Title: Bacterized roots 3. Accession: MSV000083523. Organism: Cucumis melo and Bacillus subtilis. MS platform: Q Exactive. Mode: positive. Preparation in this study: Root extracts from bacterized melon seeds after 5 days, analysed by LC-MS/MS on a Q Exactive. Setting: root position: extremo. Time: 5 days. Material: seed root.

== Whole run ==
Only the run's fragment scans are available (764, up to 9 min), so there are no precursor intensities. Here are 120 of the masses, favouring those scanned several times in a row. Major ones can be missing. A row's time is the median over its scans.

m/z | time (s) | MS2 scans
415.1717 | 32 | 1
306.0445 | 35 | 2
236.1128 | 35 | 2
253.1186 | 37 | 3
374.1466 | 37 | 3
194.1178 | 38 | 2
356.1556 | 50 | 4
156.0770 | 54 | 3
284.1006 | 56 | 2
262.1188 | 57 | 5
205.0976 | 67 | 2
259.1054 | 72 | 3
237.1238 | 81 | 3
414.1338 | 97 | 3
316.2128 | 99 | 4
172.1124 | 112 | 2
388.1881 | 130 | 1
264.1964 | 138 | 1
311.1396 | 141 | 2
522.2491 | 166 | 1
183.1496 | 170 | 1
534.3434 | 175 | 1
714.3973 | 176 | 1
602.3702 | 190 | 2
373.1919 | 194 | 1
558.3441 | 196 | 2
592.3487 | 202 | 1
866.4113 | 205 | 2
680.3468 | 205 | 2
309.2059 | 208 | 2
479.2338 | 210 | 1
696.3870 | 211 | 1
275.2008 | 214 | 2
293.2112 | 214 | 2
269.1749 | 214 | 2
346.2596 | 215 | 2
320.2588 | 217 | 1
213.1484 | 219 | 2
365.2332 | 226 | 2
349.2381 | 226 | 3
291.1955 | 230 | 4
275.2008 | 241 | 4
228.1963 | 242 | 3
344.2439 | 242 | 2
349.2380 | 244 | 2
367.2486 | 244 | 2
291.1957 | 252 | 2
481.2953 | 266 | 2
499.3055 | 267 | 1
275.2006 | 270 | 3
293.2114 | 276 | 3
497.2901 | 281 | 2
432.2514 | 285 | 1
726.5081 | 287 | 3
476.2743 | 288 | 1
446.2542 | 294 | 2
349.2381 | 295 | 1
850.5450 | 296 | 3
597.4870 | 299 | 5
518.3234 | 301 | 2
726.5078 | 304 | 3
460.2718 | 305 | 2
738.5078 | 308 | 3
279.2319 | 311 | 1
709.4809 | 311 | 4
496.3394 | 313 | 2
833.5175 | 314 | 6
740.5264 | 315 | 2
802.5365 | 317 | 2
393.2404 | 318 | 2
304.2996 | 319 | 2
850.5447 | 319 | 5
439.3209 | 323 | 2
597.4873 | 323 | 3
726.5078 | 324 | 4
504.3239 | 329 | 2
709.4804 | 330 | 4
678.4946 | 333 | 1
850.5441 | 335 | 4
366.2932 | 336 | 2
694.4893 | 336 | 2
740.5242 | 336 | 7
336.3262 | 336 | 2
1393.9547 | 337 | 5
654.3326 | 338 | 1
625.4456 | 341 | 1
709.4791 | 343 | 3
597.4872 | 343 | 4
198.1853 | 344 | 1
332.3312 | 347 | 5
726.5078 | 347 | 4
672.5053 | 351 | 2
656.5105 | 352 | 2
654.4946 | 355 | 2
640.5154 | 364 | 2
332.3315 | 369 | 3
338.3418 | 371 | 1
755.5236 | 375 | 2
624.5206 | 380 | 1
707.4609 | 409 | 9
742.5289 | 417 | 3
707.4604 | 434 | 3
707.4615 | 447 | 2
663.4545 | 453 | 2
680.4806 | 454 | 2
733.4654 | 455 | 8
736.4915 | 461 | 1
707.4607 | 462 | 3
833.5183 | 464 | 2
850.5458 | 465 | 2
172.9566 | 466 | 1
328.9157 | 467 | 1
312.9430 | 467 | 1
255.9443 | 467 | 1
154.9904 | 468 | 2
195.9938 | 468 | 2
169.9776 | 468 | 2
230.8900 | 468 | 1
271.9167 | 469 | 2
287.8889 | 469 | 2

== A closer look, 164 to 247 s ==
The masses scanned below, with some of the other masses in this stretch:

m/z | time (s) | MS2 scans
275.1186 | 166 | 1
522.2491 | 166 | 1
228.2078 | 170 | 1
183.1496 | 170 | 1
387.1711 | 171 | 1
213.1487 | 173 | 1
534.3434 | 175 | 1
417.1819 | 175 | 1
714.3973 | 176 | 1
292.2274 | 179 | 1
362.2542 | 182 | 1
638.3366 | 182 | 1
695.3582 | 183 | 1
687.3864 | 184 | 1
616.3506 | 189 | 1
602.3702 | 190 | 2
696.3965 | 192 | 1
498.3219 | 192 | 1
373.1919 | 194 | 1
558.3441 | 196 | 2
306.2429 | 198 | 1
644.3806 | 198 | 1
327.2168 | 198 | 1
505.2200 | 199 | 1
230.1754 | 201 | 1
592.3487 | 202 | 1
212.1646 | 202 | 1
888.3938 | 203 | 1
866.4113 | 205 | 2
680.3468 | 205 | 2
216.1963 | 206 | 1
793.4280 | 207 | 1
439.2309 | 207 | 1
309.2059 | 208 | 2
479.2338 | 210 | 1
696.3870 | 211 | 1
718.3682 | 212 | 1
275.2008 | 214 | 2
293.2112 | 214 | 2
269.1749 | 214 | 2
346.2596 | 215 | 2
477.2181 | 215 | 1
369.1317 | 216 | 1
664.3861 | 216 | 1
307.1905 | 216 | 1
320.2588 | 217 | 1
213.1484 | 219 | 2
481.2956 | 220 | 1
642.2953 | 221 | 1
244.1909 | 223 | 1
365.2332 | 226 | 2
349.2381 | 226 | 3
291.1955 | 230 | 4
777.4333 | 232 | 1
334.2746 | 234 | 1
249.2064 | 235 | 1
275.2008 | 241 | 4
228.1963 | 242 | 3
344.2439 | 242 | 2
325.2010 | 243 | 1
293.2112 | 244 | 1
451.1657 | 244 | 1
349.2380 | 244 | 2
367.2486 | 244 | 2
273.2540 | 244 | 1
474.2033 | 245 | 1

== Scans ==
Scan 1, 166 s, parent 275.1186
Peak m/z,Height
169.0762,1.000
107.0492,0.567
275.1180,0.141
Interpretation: Composition C18H15N2O+; not identified further.
Peak formulas, by exact mass:
- m/z 107.0492 C7H7O+
- m/z 169.0762 C11H9N2+
- m/z 275.1180 C18H15N2O+ (precursor)

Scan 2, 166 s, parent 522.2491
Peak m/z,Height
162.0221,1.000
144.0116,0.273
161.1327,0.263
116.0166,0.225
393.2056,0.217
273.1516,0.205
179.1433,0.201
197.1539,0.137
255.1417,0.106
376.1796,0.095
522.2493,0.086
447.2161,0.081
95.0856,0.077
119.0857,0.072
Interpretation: Likely formula C22H39N3O9S ([M+H]+, ion C22H40N3O9S+). Class: Carboxylic acids and derivatives.
Possible structures for C22H39N3O9S [M+H]+ (probability):
- 17% NC(CCC(=O)NC(CSC(CCCCCCCCCO)CC(=O)O)C(=O)NCC(=O)O)C(=O)O (in silico)
- 83% something else
Peak formulas, by exact mass:
- m/z 95.0856 C7H11+
- m/z 116.0166 C4H6NOS+
- m/z 119.0857 C9H11+
- m/z 144.0116 C5H6NO2S+
- m/z 161.1327 C12H17+
- m/z 162.0221 C5H8NO3S+
- m/z 179.1433 C12H19O+
- m/z 197.1539 C12H21O2+
- m/z 255.1417 C14H23O2S+
- m/z 273.1516 C14H25O3S+
- m/z 376.1796 C17H30NO6S+
- m/z 393.2056 C17H33N2O6S+
- m/z 447.2161 C20H35N2O7S+ (loss of C2H5NO2)
- m/z 522.2493 C22H40N3O9S+ (precursor)

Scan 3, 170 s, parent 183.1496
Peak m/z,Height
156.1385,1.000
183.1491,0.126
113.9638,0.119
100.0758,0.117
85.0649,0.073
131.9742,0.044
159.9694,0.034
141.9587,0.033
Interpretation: Likely formula C10H18N2O ([M+H]+, ion C10H19N2O+).
Peak formulas, by exact mass:
- m/z 85.0649 C5H9O+ (loss of C5H10N2)
- m/z 100.0758 C5H10NO+ (loss of C5H9N)
- m/z 156.1385 C9H18NO+ (loss of HCN)
- m/z 183.1491 C10H19N2O+ (precursor)

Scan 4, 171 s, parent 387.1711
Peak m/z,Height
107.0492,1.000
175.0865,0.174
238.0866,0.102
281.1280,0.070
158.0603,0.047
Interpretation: Tentative composition C24H23N2O3+.
Peak formulas, by exact mass:
- m/z 107.0492 C7H7O+
- m/z 158.0603 C10H8NO+
- m/z 175.0865 C10H11N2O+
- m/z 238.0866 C15H12NO2+
- m/z 281.1280 C17H17N2O2+

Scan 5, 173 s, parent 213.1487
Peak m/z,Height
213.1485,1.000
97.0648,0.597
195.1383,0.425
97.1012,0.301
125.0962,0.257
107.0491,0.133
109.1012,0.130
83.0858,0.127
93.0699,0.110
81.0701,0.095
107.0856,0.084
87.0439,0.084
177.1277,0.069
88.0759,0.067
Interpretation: Composition C12H21O3+; not identified further.
Peak formulas, by exact mass:
- m/z 81.0701 C6H9+
- m/z 83.0858 C6H11+
- m/z 87.0439 C4H7O2+
- m/z 93.0699 C7H9+
- m/z 97.0648 C6H9O+
- m/z 97.1012 C7H13+
- m/z 107.0491 C7H7O+
- m/z 107.0856 C8H11+
- m/z 109.1012 C8H13+
- m/z 125.0962 C8H13O+ (loss of C4H8O2)
- m/z 177.1277 C12H17O+ (loss of 2 H2O)
- m/z 195.1383 C12H19O2+ (loss of H2O)
- m/z 213.1485 C12H21O3+ (precursor)

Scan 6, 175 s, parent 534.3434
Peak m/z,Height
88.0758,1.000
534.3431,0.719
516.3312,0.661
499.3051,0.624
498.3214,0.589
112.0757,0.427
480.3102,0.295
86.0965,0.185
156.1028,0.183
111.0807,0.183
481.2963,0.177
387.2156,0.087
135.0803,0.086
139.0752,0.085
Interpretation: Composition C30H48NO7+; not identified further. Class: Steroids and steroid derivatives.
Peak formulas, by exact mass:
- m/z 86.0965 C5H12N+
- m/z 88.0758 C4H10NO+
- m/z 111.0807 C7H11O+
- m/z 112.0757 C6H10NO+
- m/z 135.0803 C9H11O+
- m/z 139.0752 C8H11O2+
- m/z 156.1028 C8H14NO2+
- m/z 387.2156 C23H31O5+
- m/z 480.3102 C30H42NO4+ (loss of 3 H2O)
- m/z 481.2963 C30H41O5+ (loss of 2 H2O + NH3)
- m/z 498.3214 C30H44NO5+ (loss of 2 H2O)
- m/z 499.3051 C30H43O6+ (loss of H2O + NH3)
- m/z 516.3312 C30H46NO6+ (loss of H2O)
- m/z 534.3431 C30H48NO7+ (precursor)

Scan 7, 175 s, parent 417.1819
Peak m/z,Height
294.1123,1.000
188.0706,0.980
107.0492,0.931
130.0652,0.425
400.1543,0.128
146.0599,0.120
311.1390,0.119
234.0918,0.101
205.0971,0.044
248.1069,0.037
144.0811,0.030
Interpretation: Likely formula C25H24N2O4 ([M+H]+, ion C25H25N2O4+).
Peak formulas, by exact mass:
- m/z 107.0492 C7H7O+
- m/z 130.0652 C9H8N+
- m/z 146.0599 C9H8NO+
- m/z 188.0706 C11H10NO2+
- m/z 205.0971 C11H13N2O2+
- m/z 234.0918 C16H12NO+
- m/z 294.1123 C18H16NO3+
- m/z 311.1390 C18H19N2O3+
- m/z 400.1543 C25H22NO4+ (loss of NH3)

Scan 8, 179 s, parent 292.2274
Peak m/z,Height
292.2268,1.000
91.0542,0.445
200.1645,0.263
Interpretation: Likely formula C18H29NO2 ([M+H]+, ion C18H30NO2+).
Peak formulas, by exact mass:
- m/z 91.0542 C7H7+
- m/z 200.1645 C11H22NO2+ (loss of C7H8)
- m/z 292.2268 C18H30NO2+ (precursor)

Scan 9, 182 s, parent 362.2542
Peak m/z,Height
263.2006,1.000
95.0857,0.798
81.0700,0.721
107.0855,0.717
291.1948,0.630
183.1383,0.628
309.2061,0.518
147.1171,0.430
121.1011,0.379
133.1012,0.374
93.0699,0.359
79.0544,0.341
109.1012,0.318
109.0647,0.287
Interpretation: Likely formula C18H32O6 ([M+NH4]+, ion C18H36NO6+).
Peak formulas, by exact mass:
- m/z 79.0544 C6H7+
- m/z 81.0700 C6H9+
- m/z 93.0699 C7H9+
- m/z 95.0857 C7H11+
- m/z 107.0855 C8H11+
- m/z 109.0647 C7H9O+
- m/z 109.1012 C8H13+
- m/z 147.1171 C11H15+
- m/z 183.1383 C11H19O2+
- m/z 263.2006 C17H27O2+
- m/z 291.1948 C18H27O3+
- m/z 309.2061 C18H29O4+ (loss of 2 H2O + NH3)

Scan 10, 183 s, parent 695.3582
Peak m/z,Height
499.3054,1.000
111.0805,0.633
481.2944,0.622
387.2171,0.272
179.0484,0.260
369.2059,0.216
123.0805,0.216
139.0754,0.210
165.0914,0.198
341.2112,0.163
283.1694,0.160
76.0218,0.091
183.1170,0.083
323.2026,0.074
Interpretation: Small ions: 165.0914 C10H13O2+, 123.0805 C8H11O+, 111.0805 C7H11O+. No formula scored well. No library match.

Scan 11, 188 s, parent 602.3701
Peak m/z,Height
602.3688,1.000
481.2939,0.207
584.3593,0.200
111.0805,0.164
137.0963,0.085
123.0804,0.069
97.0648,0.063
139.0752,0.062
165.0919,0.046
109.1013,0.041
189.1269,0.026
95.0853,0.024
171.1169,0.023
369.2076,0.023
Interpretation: Composition C34H52NO8+; not identified further.
Peak formulas, by exact mass:
- m/z 95.0853 C7H11+
- m/z 97.0648 C6H9O+
- m/z 109.1013 C8H13+
- m/z 111.0805 C7H11O+
- m/z 123.0804 C8H11O+
- m/z 137.0963 C9H13O+
- m/z 139.0752 C8H11O2+
- m/z 165.0919 C10H13O2+
- m/z 171.1169 C13H15+
- m/z 189.1269 C13H17O+
- m/z 369.2076 C23H29O4+
- m/z 481.2939 C30H41O5+
- m/z 584.3593 C34H50NO7+ (loss of H2O)
- m/z 602.3688 C34H52NO8+ (precursor)

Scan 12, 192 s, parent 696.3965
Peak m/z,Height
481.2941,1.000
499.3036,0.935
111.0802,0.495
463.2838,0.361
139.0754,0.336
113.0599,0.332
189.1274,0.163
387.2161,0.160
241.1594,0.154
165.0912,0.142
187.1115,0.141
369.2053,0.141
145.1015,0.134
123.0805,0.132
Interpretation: Formula C36H54O12, ion [M+NH4]+. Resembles arvenin III (CC(C)(O)C=CC(=O)C(C)(O)C1C(O)CC2(C)C3CC=C4C(CC(OC5OC(CO)C(O)C(O)C5O)C(=O)C4(C)C)C3(C)C(=O)CC12C) but not peak for peak; possibly an isomer. Compound class: Lipids and lipid-like molecules / Steroids and steroid derivatives.
Peak formulas, by exact mass:
- m/z 111.0802 C7H11O+
- m/z 113.0599 C6H9O2+
- m/z 139.0754 C8H11O2+
- m/z 165.0912 C10H13O2+
- m/z 241.1594 C17H21O+
- m/z 369.2053 C23H29O4+
- m/z 387.2161 C23H31O5+
- m/z 499.3036 C30H43O6+

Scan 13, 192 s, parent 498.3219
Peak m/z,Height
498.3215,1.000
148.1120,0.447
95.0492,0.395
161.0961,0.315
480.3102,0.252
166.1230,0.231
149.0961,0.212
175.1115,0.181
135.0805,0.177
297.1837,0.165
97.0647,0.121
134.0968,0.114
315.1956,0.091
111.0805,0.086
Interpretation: Tentative composition C30H44NO5+. Another ion of the same compound would help confirm this.
Peak formulas, by exact mass:
- m/z 95.0492 C6H7O+
- m/z 97.0647 C6H9O+
- m/z 111.0805 C7H11O+
- m/z 134.0968 C9H12N+
- m/z 135.0805 C9H11O+
- m/z 148.1120 C10H14N+
- m/z 149.0961 C10H13O+
- m/z 161.0961 C11H13O+
- m/z 166.1230 C10H16NO+
- m/z 175.1115 C12H15O+
- m/z 315.1956 C20H27O3+
- m/z 480.3102 C30H42NO4+ (loss of H2O)
- m/z 498.3215 C30H44NO5+ (precursor)

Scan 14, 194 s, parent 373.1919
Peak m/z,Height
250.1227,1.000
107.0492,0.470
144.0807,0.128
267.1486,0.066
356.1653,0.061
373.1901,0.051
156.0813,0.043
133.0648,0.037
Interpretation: Likely formula C24H24N2O2 ([M+H]+, ion C24H25N2O2+).
Peak formulas, by exact mass:
- m/z 107.0492 C7H7O+
- m/z 144.0807 C10H10N+
- m/z 156.0813 C11H10N+
- m/z 250.1227 C17H16NO+
- m/z 267.1486 C17H19N2O+
- m/z 356.1653 C24H22NO2+ (loss of NH3)
- m/z 373.1901 C24H25N2O2+ (precursor)

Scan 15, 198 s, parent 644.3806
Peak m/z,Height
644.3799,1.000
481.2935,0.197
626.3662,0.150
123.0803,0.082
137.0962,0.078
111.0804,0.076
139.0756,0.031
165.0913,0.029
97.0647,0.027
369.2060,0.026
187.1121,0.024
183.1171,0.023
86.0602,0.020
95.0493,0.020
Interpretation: Small ions: 137.0962 C9H13O+, 123.0803 C8H11O+, 111.0804 C7H11O+, 97.0647 C6H9O+, 95.0493 C6H7O+, 86.0602 C4H8NO+. No formula scored well. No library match.

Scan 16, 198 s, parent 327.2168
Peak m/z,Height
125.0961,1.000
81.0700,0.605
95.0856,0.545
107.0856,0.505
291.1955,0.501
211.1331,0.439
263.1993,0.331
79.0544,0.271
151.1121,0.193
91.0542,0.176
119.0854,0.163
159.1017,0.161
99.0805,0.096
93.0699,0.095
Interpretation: Composition C18H31O5+; not identified further.
Peak formulas, by exact mass:
- m/z 79.0544 C6H7+
- m/z 81.0700 C6H9+
- m/z 91.0542 C7H7+
- m/z 93.0699 C7H9+
- m/z 95.0856 C7H11+
- m/z 99.0805 C6H11O+
- m/z 107.0856 C8H11+
- m/z 119.0854 C9H11+
- m/z 125.0961 C8H13O+
- m/z 151.1121 C10H15O+
- m/z 159.1017 C8H15O3+
- m/z 211.1331 C12H19O3+
- m/z 291.1955 C18H27O3+ (loss of 2 H2O)

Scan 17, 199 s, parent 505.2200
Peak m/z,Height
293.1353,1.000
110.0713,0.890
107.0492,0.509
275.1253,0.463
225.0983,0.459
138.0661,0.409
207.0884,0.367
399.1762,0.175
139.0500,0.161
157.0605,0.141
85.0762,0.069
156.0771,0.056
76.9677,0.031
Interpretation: Likely formula C26H28N6O5 ([M+H]+, ion C26H29N6O5+).
Peak formulas, by exact mass:
- m/z 85.0762 C4H9N2+
- m/z 107.0492 C7H7O+
- m/z 110.0713 C5H8N3+
- m/z 138.0661 C6H8N3O+
- m/z 139.0500 C6H7N2O2+
- m/z 156.0771 C6H10N3O2+
- m/z 157.0605 C6H9N2O3+
- m/z 207.0884 C9H11N4O2+
- m/z 225.0983 C9H13N4O3+
- m/z 275.1253 C12H15N6O2+
- m/z 293.1353 C12H17N6O3+
- m/z 399.1762 C19H23N6O4+

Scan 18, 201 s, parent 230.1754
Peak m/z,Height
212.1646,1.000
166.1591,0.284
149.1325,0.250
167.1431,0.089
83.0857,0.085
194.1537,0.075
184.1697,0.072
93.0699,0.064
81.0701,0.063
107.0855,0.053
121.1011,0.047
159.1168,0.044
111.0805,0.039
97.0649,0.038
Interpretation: Likely formula C12H23NO3 ([M+H]+, ion C12H24NO3+). Class: Fatty Acyls.
Possible structures for C12H23NO3 [M+H]+ (probability):
- 21% 12-amino-12-oxododecanoic acid, NC(=O)CCCCCCCCCCC(=O)O (in silico)
- 79% something else
Peak formulas, by exact mass:
- m/z 81.0701 C6H9+
- m/z 83.0857 C6H11+
- m/z 93.0699 C7H9+
- m/z 107.0855 C8H11+
- m/z 149.1325 C11H17+
- m/z 159.1168 C12H15+
- m/z 166.1591 C11H20N+ (loss of CH2O2 + H2O)
- m/z 167.1431 C11H19O+ (loss of CH5NO2)
- m/z 184.1697 C11H22NO+ (loss of CH2O2)
- m/z 194.1537 C12H20NO+ (loss of 2 H2O)
- m/z 212.1646 C12H22NO2+ (loss of H2O)

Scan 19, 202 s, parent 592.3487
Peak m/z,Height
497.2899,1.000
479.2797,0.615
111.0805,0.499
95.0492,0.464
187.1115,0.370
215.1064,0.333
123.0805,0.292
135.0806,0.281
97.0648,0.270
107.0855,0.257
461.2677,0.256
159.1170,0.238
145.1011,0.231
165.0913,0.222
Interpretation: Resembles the [M+NH4]+ spectrum of Cucurbitacin q1 (CC(=O)OC(C)(C)C=CC(=O)C(C)(O)C1C(O)CC2(C)C3CC=C4C(CC(O)C(O)C4(C)C)C3(C)C(=O)CC12C, m/z 578.3687); the precursor differs by +O -H2. 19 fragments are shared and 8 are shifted. Likely C32H46O9, observed as [M+NH4]+. The formula is firmer than the structure.
Peak formulas, by exact mass:
- m/z 95.0492 C6H7O+
- m/z 97.0648 C6H9O+
- m/z 107.0855 C8H11+
- m/z 111.0805 C7H11O+
- m/z 123.0805 C8H11O+
- m/z 135.0806 C9H11O+
- m/z 145.1011 C11H13+
- m/z 159.1170 C12H15+
- m/z 165.0913 C10H13O2+
- m/z 187.1115 C13H15O+
- m/z 461.2677 C30H37O4+
- m/z 479.2797 C30H39O5+
- m/z 497.2899 C30H41O6+

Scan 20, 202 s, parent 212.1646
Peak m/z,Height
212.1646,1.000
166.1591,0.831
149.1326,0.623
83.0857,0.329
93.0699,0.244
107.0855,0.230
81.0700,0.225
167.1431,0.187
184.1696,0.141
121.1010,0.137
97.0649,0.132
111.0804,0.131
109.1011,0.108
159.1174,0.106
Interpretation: Elutes with scan 18, and together they fit one molecule, C12H23NO3, as [M+H]+ there and [M+H-H2O]+ here. That would make the ion C12H22NO2+.
Peak formulas, by exact mass:
- m/z 81.0700 C6H9+
- m/z 83.0857 C6H11+
- m/z 93.0699 C7H9+
- m/z 97.0649 C6H9O+
- m/z 107.0855 C8H11+
- m/z 109.1011 C8H13+
- m/z 111.0804 C7H11O+
- m/z 149.1326 C11H17+ (loss of CH5NO2)
- m/z 159.1174 C12H15+ (loss of 2 H2O + NH3)
- m/z 166.1591 C11H20N+ (loss of CH2O2)
- m/z 167.1431 C11H19O+ (loss of CH3NO)
- m/z 184.1696 C11H22NO+ (loss of CO)
- m/z 212.1646 C12H22NO2+ (precursor)

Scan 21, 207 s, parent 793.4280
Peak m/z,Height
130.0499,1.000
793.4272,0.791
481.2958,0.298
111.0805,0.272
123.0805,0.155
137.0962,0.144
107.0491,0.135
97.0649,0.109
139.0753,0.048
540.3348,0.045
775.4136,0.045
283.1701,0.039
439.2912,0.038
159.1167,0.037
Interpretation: Small ions: 137.0962 C9H13O+, 130.0499 C5H8NO3+, 123.0805 C8H11O+, 111.0805 C7H11O+, 107.0491 C7H7O+, 97.0649 C6H9O+. No formula scored well. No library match.

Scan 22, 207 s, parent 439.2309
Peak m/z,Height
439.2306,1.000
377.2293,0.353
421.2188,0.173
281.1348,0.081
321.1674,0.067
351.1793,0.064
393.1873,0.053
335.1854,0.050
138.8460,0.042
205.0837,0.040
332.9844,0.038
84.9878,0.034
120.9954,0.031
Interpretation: Tentative composition C21H36NaO8+.
Peak formulas, by exact mass:
- m/z 205.0837 C10H14NaO3+
- m/z 321.1674 C16H26NaO5+
- m/z 335.1854 C19H27O5+
- m/z 377.2293 C20H34NaO5+ (loss of CH2O3)
- m/z 393.1873 C19H30NaO7+ (loss of C2H6O)
- m/z 421.2188 C21H34NaO7+ (loss of H2O)
- m/z 439.2306 C21H36NaO8+ (precursor)

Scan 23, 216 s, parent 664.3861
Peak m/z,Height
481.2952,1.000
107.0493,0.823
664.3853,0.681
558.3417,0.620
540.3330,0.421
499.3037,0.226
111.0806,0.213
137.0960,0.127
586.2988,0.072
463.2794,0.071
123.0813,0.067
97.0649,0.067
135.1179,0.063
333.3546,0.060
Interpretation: Small ions: 137.0960 C9H13O+, 111.0806 C7H11O+, 107.0493 C7H7O+, 97.0649 C6H9O+. No formula scored well. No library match.

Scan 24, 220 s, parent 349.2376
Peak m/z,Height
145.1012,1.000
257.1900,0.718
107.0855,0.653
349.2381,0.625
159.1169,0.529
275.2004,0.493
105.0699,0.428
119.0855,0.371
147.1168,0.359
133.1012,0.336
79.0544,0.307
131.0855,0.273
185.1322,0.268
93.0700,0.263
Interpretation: A weak lead: MG 18:4;O, C21H34O5, [M+H-H2O]+.
Peak formulas, by exact mass:
- m/z 79.0544 C6H7+
- m/z 93.0700 C7H9+
- m/z 105.0699 C8H9+
- m/z 107.0855 C8H11+
- m/z 119.0855 C9H11+
- m/z 131.0855 C10H11+
- m/z 145.1012 C11H13+
- m/z 147.1168 C11H15+
- m/z 159.1169 C12H15+
- m/z 185.1322 C14H17+
- m/z 257.1900 C18H25O+ (loss of C3H8O3)
- m/z 275.2004 C18H27O2+ (loss of C3H6O2)
- m/z 349.2381 C21H33O4+ (precursor)

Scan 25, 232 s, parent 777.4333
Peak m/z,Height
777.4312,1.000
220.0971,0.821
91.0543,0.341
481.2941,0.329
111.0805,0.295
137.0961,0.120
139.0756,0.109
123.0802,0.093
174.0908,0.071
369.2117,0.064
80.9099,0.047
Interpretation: Small ions: 137.0961 C9H13O+, 111.0805 C7H11O+, 91.0543 C7H7+. No formula scored well. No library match.

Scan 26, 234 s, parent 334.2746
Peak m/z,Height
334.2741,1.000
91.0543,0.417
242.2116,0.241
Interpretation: Likely formula C21H36NO2 ([M]+, ion C21H36NO2+).
Possible structures for C21H36NO2 [M]+ (probability):
- 23% C[N+](C)(CCCCCCCCCCCC(=O)O)Cc1ccccc1 (in silico)
- 77% something else
Peak formulas, by exact mass:
- m/z 91.0543 C7H7+
- m/z 242.2116 C14H28NO2+ (loss of C7H8)
- m/z 334.2741 C21H36NO2+ (precursor)

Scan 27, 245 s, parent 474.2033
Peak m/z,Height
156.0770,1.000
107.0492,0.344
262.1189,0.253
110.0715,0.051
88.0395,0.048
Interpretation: Likely formula C27H27N3O5 ([M+H]+, ion C27H28N3O5+).
Peak formulas, by exact mass:
- m/z 88.0395 C3H6NO2+
- m/z 107.0492 C7H7O+
- m/z 110.0715 C5H8N3+
- m/z 156.0770 C6H10N3O2+
- m/z 262.1189 C13H16N3O3+

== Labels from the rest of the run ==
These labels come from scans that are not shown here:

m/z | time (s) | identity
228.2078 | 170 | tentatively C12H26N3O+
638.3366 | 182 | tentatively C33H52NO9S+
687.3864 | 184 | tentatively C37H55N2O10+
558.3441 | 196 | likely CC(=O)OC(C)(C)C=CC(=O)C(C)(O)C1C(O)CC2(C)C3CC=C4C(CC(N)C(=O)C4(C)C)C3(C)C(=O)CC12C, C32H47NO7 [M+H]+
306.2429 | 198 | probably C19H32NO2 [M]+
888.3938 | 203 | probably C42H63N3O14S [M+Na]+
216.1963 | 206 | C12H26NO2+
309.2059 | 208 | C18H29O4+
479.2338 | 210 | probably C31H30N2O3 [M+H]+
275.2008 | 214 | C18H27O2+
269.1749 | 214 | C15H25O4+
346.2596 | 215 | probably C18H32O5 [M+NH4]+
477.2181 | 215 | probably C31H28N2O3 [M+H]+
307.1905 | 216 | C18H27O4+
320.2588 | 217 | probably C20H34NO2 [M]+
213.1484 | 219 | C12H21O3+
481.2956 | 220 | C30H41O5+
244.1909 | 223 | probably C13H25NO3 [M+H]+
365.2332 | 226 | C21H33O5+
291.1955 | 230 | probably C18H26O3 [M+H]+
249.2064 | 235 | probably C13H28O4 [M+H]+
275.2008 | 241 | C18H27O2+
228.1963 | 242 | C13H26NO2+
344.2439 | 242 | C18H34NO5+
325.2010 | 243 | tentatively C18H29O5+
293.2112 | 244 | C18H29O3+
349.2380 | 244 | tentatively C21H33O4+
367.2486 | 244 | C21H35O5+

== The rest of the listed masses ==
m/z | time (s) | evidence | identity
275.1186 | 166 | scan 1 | C18H15N2O+
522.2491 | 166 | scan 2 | probably C22H39N3O9S [M+H]+
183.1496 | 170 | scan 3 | probably C10H18N2O [M+H]+
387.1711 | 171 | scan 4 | tentatively C24H23N2O3+
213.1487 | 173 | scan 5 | C12H21O3+
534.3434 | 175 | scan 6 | C30H48NO7+
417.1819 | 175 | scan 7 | probably C25H24N2O4 [M+H]+
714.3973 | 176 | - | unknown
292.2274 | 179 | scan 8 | probably C18H29NO2 [M+H]+
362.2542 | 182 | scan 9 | probably C18H32O6 [M+NH4]+
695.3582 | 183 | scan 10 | unknown
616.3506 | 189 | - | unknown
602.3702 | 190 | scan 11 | C34H52NO8+
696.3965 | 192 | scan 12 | tentatively arvenin III or an isomer, C36H54O12 [M+NH4]+
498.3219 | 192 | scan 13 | tentatively C30H44NO5+
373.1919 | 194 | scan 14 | probably C24H24N2O2 [M+H]+
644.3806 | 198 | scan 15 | unknown
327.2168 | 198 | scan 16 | C18H31O5+
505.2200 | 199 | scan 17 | probably C26H28N6O5 [M+H]+
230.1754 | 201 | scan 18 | probably C12H23NO3 [M+H]+
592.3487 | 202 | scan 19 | probably C32H46O9 [M+NH4]+
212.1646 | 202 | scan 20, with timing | probably [M+H-H2O]+ of the molecule that gives 230.1754 (C12H23NO3)
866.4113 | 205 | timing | probably [M+H]+ of the molecule that gives 888.3938 (C42H63N3O14S)
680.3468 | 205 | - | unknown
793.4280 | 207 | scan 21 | unknown
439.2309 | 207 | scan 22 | tentatively C21H36NaO8+
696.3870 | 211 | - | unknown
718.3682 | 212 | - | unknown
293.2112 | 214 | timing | probably [M+H-2H2O]+ of the molecule that gives 346.2596 (C18H32O5)
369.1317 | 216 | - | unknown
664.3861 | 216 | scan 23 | unknown
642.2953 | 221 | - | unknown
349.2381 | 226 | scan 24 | tentatively MG 18:4;O, C21H34O5 [M+H-H2O]+
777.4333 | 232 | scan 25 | unknown
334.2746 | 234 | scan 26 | probably C21H36NO2 [M]+
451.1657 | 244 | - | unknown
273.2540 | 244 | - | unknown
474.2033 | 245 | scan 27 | probably C27H27N3O5 [M+H]+

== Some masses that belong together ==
- At 201 s, 2 masses probably come from one molecule, C12H23NO3: 230.1754 [M+H]+ and 212.1646 [M+H-H2O]+.
- At 203 s, 2 masses probably come from one molecule, C42H63N3O14S: 888.3938 [M+Na]+ and 866.4113 [M+H]+.
- At 215 s, 2 masses probably come from one molecule, C18H32O5: 346.2596 [M+NH4]+ and 293.2112 [M+H-2H2O]+.